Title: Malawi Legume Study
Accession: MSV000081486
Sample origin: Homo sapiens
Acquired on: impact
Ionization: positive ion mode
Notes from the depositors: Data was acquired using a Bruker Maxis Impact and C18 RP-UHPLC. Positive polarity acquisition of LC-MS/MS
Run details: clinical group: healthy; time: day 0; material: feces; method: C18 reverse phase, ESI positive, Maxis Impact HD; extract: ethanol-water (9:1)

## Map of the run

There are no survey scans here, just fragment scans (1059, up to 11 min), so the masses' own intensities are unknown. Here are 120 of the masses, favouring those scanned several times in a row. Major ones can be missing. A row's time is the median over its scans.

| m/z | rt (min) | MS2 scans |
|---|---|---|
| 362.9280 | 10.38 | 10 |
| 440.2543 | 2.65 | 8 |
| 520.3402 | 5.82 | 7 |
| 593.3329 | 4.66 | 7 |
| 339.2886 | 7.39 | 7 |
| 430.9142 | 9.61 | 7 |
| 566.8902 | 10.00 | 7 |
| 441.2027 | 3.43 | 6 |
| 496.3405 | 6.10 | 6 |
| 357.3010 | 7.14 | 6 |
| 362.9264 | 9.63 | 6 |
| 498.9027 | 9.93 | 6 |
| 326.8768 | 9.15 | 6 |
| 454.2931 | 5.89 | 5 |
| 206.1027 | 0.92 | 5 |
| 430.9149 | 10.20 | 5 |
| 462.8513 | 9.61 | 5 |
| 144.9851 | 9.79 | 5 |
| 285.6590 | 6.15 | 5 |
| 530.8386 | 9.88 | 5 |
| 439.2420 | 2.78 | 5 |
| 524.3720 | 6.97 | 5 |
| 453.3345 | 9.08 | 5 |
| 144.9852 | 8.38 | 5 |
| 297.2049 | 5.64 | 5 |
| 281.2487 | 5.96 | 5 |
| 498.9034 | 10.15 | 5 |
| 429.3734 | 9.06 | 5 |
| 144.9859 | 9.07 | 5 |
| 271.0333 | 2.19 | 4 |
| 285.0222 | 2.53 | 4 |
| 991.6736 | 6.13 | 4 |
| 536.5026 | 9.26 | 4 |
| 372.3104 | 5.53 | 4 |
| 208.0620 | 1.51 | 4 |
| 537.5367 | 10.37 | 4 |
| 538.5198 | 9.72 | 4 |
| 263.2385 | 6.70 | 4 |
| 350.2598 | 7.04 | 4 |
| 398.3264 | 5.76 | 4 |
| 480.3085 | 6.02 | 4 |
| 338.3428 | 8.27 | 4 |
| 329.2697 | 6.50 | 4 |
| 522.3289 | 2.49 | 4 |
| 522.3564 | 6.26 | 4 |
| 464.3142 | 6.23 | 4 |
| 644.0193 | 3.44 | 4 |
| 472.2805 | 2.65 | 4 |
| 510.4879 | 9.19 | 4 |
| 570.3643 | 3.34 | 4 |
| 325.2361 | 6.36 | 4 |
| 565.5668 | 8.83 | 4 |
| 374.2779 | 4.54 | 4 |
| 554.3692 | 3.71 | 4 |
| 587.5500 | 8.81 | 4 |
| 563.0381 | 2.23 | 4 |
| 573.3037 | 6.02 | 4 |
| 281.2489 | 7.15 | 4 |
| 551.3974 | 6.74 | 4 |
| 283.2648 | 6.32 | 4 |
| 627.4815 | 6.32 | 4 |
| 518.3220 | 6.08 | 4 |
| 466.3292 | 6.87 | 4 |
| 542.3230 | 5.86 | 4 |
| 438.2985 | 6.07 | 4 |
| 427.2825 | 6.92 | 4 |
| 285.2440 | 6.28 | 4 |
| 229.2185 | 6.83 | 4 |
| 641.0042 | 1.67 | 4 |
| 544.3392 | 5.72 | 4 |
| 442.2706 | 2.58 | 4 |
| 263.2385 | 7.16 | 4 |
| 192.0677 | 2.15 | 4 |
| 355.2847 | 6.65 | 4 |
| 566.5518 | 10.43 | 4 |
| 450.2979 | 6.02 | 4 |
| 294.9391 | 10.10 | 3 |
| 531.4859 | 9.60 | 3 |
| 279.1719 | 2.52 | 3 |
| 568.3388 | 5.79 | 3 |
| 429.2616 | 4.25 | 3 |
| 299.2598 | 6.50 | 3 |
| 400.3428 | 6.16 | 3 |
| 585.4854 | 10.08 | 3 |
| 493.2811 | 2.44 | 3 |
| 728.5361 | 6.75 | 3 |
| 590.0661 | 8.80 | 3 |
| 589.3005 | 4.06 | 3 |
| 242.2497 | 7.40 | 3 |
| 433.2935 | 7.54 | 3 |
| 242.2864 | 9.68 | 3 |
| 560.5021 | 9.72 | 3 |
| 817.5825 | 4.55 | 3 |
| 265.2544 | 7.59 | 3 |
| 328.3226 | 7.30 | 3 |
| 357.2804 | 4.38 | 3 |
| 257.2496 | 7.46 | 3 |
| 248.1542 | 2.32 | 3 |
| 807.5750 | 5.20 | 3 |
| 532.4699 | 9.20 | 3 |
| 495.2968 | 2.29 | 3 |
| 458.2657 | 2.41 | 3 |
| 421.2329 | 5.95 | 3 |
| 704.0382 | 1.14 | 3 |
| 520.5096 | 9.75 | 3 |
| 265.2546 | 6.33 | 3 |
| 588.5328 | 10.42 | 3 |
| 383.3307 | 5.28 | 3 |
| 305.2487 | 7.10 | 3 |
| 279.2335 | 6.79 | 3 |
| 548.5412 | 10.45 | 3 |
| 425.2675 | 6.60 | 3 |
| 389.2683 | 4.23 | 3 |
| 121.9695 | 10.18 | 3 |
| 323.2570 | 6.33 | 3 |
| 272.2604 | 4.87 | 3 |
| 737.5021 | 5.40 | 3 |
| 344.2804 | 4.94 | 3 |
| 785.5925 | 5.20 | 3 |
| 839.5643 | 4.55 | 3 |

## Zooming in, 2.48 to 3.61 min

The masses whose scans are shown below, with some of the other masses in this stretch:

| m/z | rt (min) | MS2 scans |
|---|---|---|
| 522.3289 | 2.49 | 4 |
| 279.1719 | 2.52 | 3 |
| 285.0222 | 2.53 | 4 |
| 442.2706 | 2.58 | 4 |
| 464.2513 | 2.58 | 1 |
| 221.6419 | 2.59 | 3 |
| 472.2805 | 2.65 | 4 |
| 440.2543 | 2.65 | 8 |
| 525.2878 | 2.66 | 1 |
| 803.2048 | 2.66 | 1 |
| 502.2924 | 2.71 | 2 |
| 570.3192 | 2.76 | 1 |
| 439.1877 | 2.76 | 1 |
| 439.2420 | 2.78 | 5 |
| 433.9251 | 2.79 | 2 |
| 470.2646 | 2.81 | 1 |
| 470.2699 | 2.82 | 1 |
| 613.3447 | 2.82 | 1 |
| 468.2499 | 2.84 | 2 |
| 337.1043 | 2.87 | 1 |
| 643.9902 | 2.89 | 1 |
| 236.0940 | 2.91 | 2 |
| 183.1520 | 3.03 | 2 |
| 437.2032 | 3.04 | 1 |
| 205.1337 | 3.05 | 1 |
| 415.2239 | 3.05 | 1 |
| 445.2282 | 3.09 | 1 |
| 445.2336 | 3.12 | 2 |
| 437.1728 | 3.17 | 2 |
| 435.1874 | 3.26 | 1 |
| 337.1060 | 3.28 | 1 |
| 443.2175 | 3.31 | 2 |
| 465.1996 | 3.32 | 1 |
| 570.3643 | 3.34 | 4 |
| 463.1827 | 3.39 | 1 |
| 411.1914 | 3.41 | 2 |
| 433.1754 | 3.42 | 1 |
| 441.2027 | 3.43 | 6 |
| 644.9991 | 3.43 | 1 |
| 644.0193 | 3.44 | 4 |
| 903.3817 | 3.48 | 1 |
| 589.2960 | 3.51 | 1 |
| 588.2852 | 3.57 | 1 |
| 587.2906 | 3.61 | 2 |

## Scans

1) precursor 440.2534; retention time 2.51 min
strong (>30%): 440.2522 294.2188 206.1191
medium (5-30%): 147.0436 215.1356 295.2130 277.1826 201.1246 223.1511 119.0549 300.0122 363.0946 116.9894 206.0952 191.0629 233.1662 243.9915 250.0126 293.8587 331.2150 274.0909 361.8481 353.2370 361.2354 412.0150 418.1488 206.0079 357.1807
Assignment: Ion formula probably C25H34N3O4+.
Annotated peaks:
  440.2522 precursor
  357.1807 C20H25N2O4+ loss of C5H9N
  331.2150 C23H27N2+
  294.2188 C16H28N3O2+
  233.1662 C14H21N2O+
  206.1191 C12H16NO2+
  206.0952 C15H12N+
  201.1246 C9H17N2O3+
  147.0436 C9H7O2+
Chance of each structure for C25H33N3O4 [M+H]+:
  O=C(C=Cc1ccc(O)cc1)NCCCCNCCCNC(=O)CCc1ccc(O)cc1 (in silico), p=0.12
  none of these, p=0.88

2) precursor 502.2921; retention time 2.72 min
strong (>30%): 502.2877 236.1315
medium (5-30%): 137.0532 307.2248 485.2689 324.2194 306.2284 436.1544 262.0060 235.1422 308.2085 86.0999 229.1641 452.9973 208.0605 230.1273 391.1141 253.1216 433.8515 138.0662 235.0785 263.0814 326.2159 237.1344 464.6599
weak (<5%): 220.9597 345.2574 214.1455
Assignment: Ion formula probably C27H40N3O6+. A better scan would help confirm this.
Annotated peaks:
  502.2877 precursor
  485.2689 C27H37N2O6+ loss of NH3
  345.2574 C26H33+
  308.2085 C14H30NO6+
  306.2284 C15H32NO5+
  263.0814 C16H11N2O2+
  253.1216 C17H17O2+
  230.1273 C13H16N3O+
  214.1455 C11H20NO3+
  208.0605 C10H10NO4+
  138.0662 C6H8N3O+

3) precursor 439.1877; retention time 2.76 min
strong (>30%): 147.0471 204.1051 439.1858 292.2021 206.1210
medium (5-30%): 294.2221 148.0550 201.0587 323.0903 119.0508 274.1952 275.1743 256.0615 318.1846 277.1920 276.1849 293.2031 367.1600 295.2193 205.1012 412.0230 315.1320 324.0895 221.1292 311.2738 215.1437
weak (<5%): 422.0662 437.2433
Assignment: Ion formula probably C24H27N2O6+. A better scan would help confirm this. Much of the strong signal is not assigned to this ion.

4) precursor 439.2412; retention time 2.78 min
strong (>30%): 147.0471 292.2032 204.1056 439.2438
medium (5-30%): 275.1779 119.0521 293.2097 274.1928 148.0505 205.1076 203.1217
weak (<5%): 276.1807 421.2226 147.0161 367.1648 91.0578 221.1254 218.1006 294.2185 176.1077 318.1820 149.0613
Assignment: Ion formula probably C25H32N3O4+. What was isolated is the M+1 isotope of that ion.

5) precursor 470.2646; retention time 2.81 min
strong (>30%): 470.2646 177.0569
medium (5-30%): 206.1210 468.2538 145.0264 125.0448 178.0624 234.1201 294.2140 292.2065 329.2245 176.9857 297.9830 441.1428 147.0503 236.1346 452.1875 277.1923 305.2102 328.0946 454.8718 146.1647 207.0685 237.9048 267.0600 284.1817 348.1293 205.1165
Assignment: Ion formula probably C26H36N3O5+.
Annotated peaks:
  470.2646 precursor
  328.0946 C16H14N3O5+
  292.2065 C21H26N+
  277.1923 C16H25N2O2+
  205.1165 C8H17N2O4+
  146.1647 C7H20N3+
  125.0448 C3H9O5+

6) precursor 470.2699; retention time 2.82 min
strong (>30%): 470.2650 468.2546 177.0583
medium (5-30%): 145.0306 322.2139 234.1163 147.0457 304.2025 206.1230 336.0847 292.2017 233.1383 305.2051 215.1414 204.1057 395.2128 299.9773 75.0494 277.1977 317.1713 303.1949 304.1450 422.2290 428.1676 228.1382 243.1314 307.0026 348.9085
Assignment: Likely formula C26H35N3O5 ([M+H]+, ion C26H36N3O5+). A better scan would help confirm this.
Annotated peaks:
  470.2650 precursor
  305.2051 C14H29N2O5+
  304.2025 C17H26N3O2+
  303.1949 C19H27O3+
  292.2017 C16H26N3O2+
  277.1977 C21H25+
  233.1383 C11H21O5+
  228.1382 C15H18NO+
  147.0457 C9H7O2+

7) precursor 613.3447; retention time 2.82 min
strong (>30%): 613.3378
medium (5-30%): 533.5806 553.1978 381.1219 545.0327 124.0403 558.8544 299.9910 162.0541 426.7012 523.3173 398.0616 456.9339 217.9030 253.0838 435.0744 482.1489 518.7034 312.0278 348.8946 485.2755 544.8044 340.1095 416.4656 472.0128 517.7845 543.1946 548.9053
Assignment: Composition C26H54NaO14+; not identified further. Another ion of the same compound would help confirm this.

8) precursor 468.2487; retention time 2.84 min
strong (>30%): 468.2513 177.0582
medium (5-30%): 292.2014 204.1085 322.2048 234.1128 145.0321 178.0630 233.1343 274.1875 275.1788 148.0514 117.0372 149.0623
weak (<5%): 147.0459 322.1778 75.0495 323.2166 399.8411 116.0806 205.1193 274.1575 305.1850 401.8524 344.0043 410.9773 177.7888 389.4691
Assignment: Likely formula C26H33N3O5 ([M+H]+, ion C26H34N3O5+).
Annotated peaks:
  468.2513 precursor
  305.1850 C17H25N2O3+
  292.2014 C16H26N3O2+
  275.1788 C21H23+
  234.1128 C13H16NO3+
  233.1343 C18H17+
  205.1193 C8H17N2O4+
  148.0514 C7H6N3O+
  116.0806 C4H10N3O+
Chance of each structure for C26H33N3O5 [M+H]+:
  COc1cc(C=CC(=O)NCCCNCCCCNC(=O)C=Cc2ccc(O)cc2)ccc1O, p=0.21
  COc1cc(C=CC(=O)N(CCCCN)CCCNC(=O)C=Cc2ccc(O)cc2)ccc1O, p=0.07
  COc1cc(C=CC(=O)N(CCCN)CCCCNC(=O)C=Cc2ccc(O)cc2)ccc1O, p=0.05
  none of these, p=0.67

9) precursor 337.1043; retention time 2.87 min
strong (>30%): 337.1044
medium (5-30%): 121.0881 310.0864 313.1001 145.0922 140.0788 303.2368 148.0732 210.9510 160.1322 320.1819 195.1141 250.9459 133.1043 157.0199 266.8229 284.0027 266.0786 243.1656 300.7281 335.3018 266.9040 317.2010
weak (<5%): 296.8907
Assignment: Composition C18H18NaO5+; not identified further. Another ion of the same compound would help confirm this.

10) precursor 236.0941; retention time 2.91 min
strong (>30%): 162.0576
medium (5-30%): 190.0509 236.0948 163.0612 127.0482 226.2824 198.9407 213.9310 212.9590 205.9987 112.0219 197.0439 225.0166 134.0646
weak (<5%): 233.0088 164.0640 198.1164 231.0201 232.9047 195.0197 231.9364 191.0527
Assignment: Composition C12H14NO4+; not identified further. A better scan would help confirm this. Much of the strong signal is not assigned to this ion.

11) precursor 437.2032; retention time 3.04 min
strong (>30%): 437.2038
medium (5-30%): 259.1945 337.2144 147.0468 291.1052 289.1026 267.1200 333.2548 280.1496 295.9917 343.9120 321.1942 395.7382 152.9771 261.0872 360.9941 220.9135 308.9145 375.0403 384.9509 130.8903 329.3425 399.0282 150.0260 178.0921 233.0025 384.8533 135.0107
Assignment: Ion formula probably C23H30N2NaO5+. A better scan would help confirm this.

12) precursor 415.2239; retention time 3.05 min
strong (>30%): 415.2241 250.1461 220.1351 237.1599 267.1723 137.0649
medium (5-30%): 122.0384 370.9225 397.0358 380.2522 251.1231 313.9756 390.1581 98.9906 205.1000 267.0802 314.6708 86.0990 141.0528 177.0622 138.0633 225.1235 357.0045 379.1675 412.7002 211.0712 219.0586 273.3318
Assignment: Ion formula probably C23H31N2O5+. A better scan would help confirm this.
Annotated peaks:
  415.2241 precursor
  237.1599 C13H21N2O2+
  225.1235 C11H17N2O3+
  220.1351 C13H18NO2+
  211.0712 C9H11N2O4+
  205.1000 C16H13+

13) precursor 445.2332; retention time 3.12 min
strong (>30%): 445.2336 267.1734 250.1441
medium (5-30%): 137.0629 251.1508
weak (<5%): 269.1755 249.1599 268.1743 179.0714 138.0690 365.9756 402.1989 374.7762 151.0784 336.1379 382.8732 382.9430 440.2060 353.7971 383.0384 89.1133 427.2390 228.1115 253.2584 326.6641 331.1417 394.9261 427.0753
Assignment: Tentatively JBIR-94, COc1cc(CCC(=O)NCCCCNC(=O)CCc2ccc(O)c(OC)c2)ccc1O (C24H32N2O6, [M+H]+). Class: Phenols.
Annotated peaks:
  445.2336 precursor
  267.1734 C19H23O+
  251.1508 C11H23O6+
  250.1441 C14H20NO3+
  249.1599 C14H21N2O2+
  179.0714 C10H11O3+
Chance of each structure for C24H32N2O6 [M+H]+:
  JBIR-94, COc1cc(CCC(=O)NCCCCNC(=O)CCc2ccc(O)c(OC)c2)ccc1O, p=0.63
  none of these, p=0.37

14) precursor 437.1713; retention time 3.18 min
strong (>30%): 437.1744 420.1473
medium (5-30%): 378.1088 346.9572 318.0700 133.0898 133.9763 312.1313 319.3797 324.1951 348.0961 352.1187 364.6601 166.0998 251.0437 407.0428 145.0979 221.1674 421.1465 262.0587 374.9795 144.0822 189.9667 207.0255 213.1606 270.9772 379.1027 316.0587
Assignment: Ion formula probably C24H25N2O6+. A better scan would help confirm this.

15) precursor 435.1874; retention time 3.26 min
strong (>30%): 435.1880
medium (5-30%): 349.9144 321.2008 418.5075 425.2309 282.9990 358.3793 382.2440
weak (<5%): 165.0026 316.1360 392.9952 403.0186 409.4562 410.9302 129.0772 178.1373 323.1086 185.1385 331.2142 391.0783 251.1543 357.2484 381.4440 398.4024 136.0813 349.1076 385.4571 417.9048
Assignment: Composition C23H28N2NaO5+; not identified further. Another ion of the same compound would help confirm this.

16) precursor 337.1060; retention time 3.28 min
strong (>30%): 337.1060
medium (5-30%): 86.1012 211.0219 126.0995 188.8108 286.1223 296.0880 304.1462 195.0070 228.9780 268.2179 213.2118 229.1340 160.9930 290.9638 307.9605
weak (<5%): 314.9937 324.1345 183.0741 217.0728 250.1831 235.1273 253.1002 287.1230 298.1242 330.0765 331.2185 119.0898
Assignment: Composition C18H18NaO5+; not identified further. Another ion of the same compound would help confirm this.

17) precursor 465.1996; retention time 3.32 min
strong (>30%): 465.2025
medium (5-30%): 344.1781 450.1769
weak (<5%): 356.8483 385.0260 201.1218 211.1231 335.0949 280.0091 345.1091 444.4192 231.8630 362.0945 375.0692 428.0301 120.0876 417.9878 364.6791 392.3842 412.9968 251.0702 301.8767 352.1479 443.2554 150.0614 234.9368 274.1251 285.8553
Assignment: Composition C24H30N2NaO6+; not identified further. Another ion of the same compound would help confirm this.

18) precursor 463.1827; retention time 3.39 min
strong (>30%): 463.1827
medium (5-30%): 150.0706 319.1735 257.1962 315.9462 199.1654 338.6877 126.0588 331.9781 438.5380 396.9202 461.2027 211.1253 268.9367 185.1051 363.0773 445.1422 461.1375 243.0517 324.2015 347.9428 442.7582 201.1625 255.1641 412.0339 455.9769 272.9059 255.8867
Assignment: Ion formula probably C24H28N2NaO6+. A better scan would help confirm this.

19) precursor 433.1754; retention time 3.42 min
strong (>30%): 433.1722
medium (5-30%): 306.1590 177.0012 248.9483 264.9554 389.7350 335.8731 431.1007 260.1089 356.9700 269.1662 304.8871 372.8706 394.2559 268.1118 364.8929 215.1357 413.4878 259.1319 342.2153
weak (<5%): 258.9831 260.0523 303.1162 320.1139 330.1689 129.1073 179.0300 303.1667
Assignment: Ion formula probably C23H26N2NaO5+. Another ion of the same compound would help confirm this.

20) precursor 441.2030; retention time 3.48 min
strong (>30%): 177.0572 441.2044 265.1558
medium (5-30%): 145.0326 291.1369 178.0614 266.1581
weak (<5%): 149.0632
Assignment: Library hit: Diferuloyl putrescine; C24H28N2O6; [M+H]+; COc1cc(C=CC(=O)NCCCCNC(=O)C=Cc2ccc(O)c(OC)c2)ccc1O. Stereochemistry is not determined. (Phenols).
Annotated peaks:
  441.2044 precursor
  265.1558 C14H21N2O3+

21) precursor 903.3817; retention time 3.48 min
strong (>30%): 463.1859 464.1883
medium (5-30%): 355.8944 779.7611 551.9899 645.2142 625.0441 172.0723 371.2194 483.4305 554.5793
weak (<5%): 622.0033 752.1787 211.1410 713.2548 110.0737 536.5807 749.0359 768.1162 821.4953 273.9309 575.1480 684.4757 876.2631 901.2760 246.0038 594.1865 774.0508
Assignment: Comes out with scan 20, and the two masses fit one molecule, C24H28N2O6, as [M+H]+ there and [2M+Na]+ here. Likely Diferuloyl putrescine, COc1cc(C=CC(=O)NCCCCNC(=O)C=Cc2ccc(O)c(OC)c2)ccc1O (C24H28N2O6, [2M+Na]+). Class: Cinnamic acids and derivatives. Another ion of the same compound would help confirm this.

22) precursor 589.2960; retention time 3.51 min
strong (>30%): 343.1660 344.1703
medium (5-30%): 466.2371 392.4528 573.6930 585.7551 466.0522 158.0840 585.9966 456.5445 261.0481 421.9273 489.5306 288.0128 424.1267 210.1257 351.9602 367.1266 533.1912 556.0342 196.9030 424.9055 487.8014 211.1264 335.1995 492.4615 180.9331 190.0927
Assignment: Likely formula C33H38N4O6 ([M+H]+, ion C33H39N4O6+). What was isolated is the M+2 isotope of that ion.

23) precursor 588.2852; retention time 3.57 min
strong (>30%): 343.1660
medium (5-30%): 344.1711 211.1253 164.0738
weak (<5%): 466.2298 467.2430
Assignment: Likely formula C33H38N4O6 ([M+H]+, ion C33H39N4O6+). What was isolated is the M+1 isotope of that ion.

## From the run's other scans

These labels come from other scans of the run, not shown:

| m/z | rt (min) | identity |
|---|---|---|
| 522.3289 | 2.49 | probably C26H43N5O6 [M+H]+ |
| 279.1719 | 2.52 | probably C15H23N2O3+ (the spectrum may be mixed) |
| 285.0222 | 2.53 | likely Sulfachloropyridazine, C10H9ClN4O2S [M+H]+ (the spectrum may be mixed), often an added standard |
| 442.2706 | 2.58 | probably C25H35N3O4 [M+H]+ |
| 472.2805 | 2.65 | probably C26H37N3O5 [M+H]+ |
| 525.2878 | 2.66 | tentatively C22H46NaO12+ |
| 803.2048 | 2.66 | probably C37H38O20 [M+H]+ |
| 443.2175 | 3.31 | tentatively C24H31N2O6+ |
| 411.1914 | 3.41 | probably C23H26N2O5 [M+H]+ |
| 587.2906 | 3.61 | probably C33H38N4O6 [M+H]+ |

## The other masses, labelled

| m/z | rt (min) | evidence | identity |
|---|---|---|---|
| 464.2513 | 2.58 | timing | probably [M+Na]+ of the molecule that gives 442.2706 (C25H35N3O4) |
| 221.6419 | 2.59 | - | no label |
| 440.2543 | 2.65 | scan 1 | tentatively C25H34N3O4+ |
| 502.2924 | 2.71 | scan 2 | tentatively C27H40N3O6+ |
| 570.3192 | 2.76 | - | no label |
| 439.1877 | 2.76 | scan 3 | tentatively C24H27N2O6+ (the spectrum may be mixed) |
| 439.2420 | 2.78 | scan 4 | perhaps an isotope peak of C25H32N3O4+ |
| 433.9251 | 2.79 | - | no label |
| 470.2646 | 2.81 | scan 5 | tentatively C26H36N3O5+ |
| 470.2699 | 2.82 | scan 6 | probably C26H35N3O5 [M+H]+ |
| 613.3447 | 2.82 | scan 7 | probably C26H54NaO14+ |
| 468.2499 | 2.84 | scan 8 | probably C26H33N3O5 [M+H]+ |
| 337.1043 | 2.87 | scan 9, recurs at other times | probably C18H18NaO5+ (perhaps background, or a peak's tail) |
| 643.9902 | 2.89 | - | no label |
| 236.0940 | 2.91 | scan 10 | probably C12H14NO4+ (the spectrum may be mixed) |
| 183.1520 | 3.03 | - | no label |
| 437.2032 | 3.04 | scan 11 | tentatively C23H30N2NaO5+ |
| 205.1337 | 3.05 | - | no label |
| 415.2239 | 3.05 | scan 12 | tentatively C23H31N2O5+ |
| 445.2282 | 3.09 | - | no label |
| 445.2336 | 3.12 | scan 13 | tentatively JBIR-94, C24H32N2O6 [M+H]+ |
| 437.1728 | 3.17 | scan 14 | tentatively C24H25N2O6+ |
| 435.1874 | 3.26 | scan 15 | probably C23H28N2NaO5+ |
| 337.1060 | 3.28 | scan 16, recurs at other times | probably C18H18NaO5+ (perhaps background, or a peak's tail) |
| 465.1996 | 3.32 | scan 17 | probably C24H30N2NaO6+ |
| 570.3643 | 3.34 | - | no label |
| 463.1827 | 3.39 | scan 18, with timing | probably [M+Na]+ of the molecule that gives 441.2027 (putatively Diferuloyl putrescine) |
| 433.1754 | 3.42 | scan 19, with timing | probably [M+Na]+ of the molecule that gives 411.1914 (C23H26N2O5) |
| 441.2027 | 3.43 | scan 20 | putatively Diferuloyl putrescine, C24H28N2O6 [M+H]+ |
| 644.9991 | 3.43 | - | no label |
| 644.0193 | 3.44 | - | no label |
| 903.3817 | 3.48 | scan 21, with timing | probably [2M+Na]+ of the molecule that gives 441.2027 (putatively Diferuloyl putrescine) |
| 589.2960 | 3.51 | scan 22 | perhaps an isotope peak of C33H39N4O6+ |
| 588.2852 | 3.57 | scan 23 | perhaps an isotope peak of C33H39N4O6+ |

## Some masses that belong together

- At 2.58 min, 2 masses probably come from one molecule, C25H35N3O4: 442.2706 [M+H]+ and 464.2513 [M+Na]+.
- At 3.41 min, 2 masses probably come from one molecule, C23H26N2O5: 411.1914 [M+H]+ and 433.1754 [M+Na]+.
- At 3.43 min, 3 masses probably come from one molecule, putatively Diferuloyl putrescine (C24H28N2O6): 441.2027 [M+H]+, 463.1827 [M+Na]+ and 903.3817 [2M+Na]+.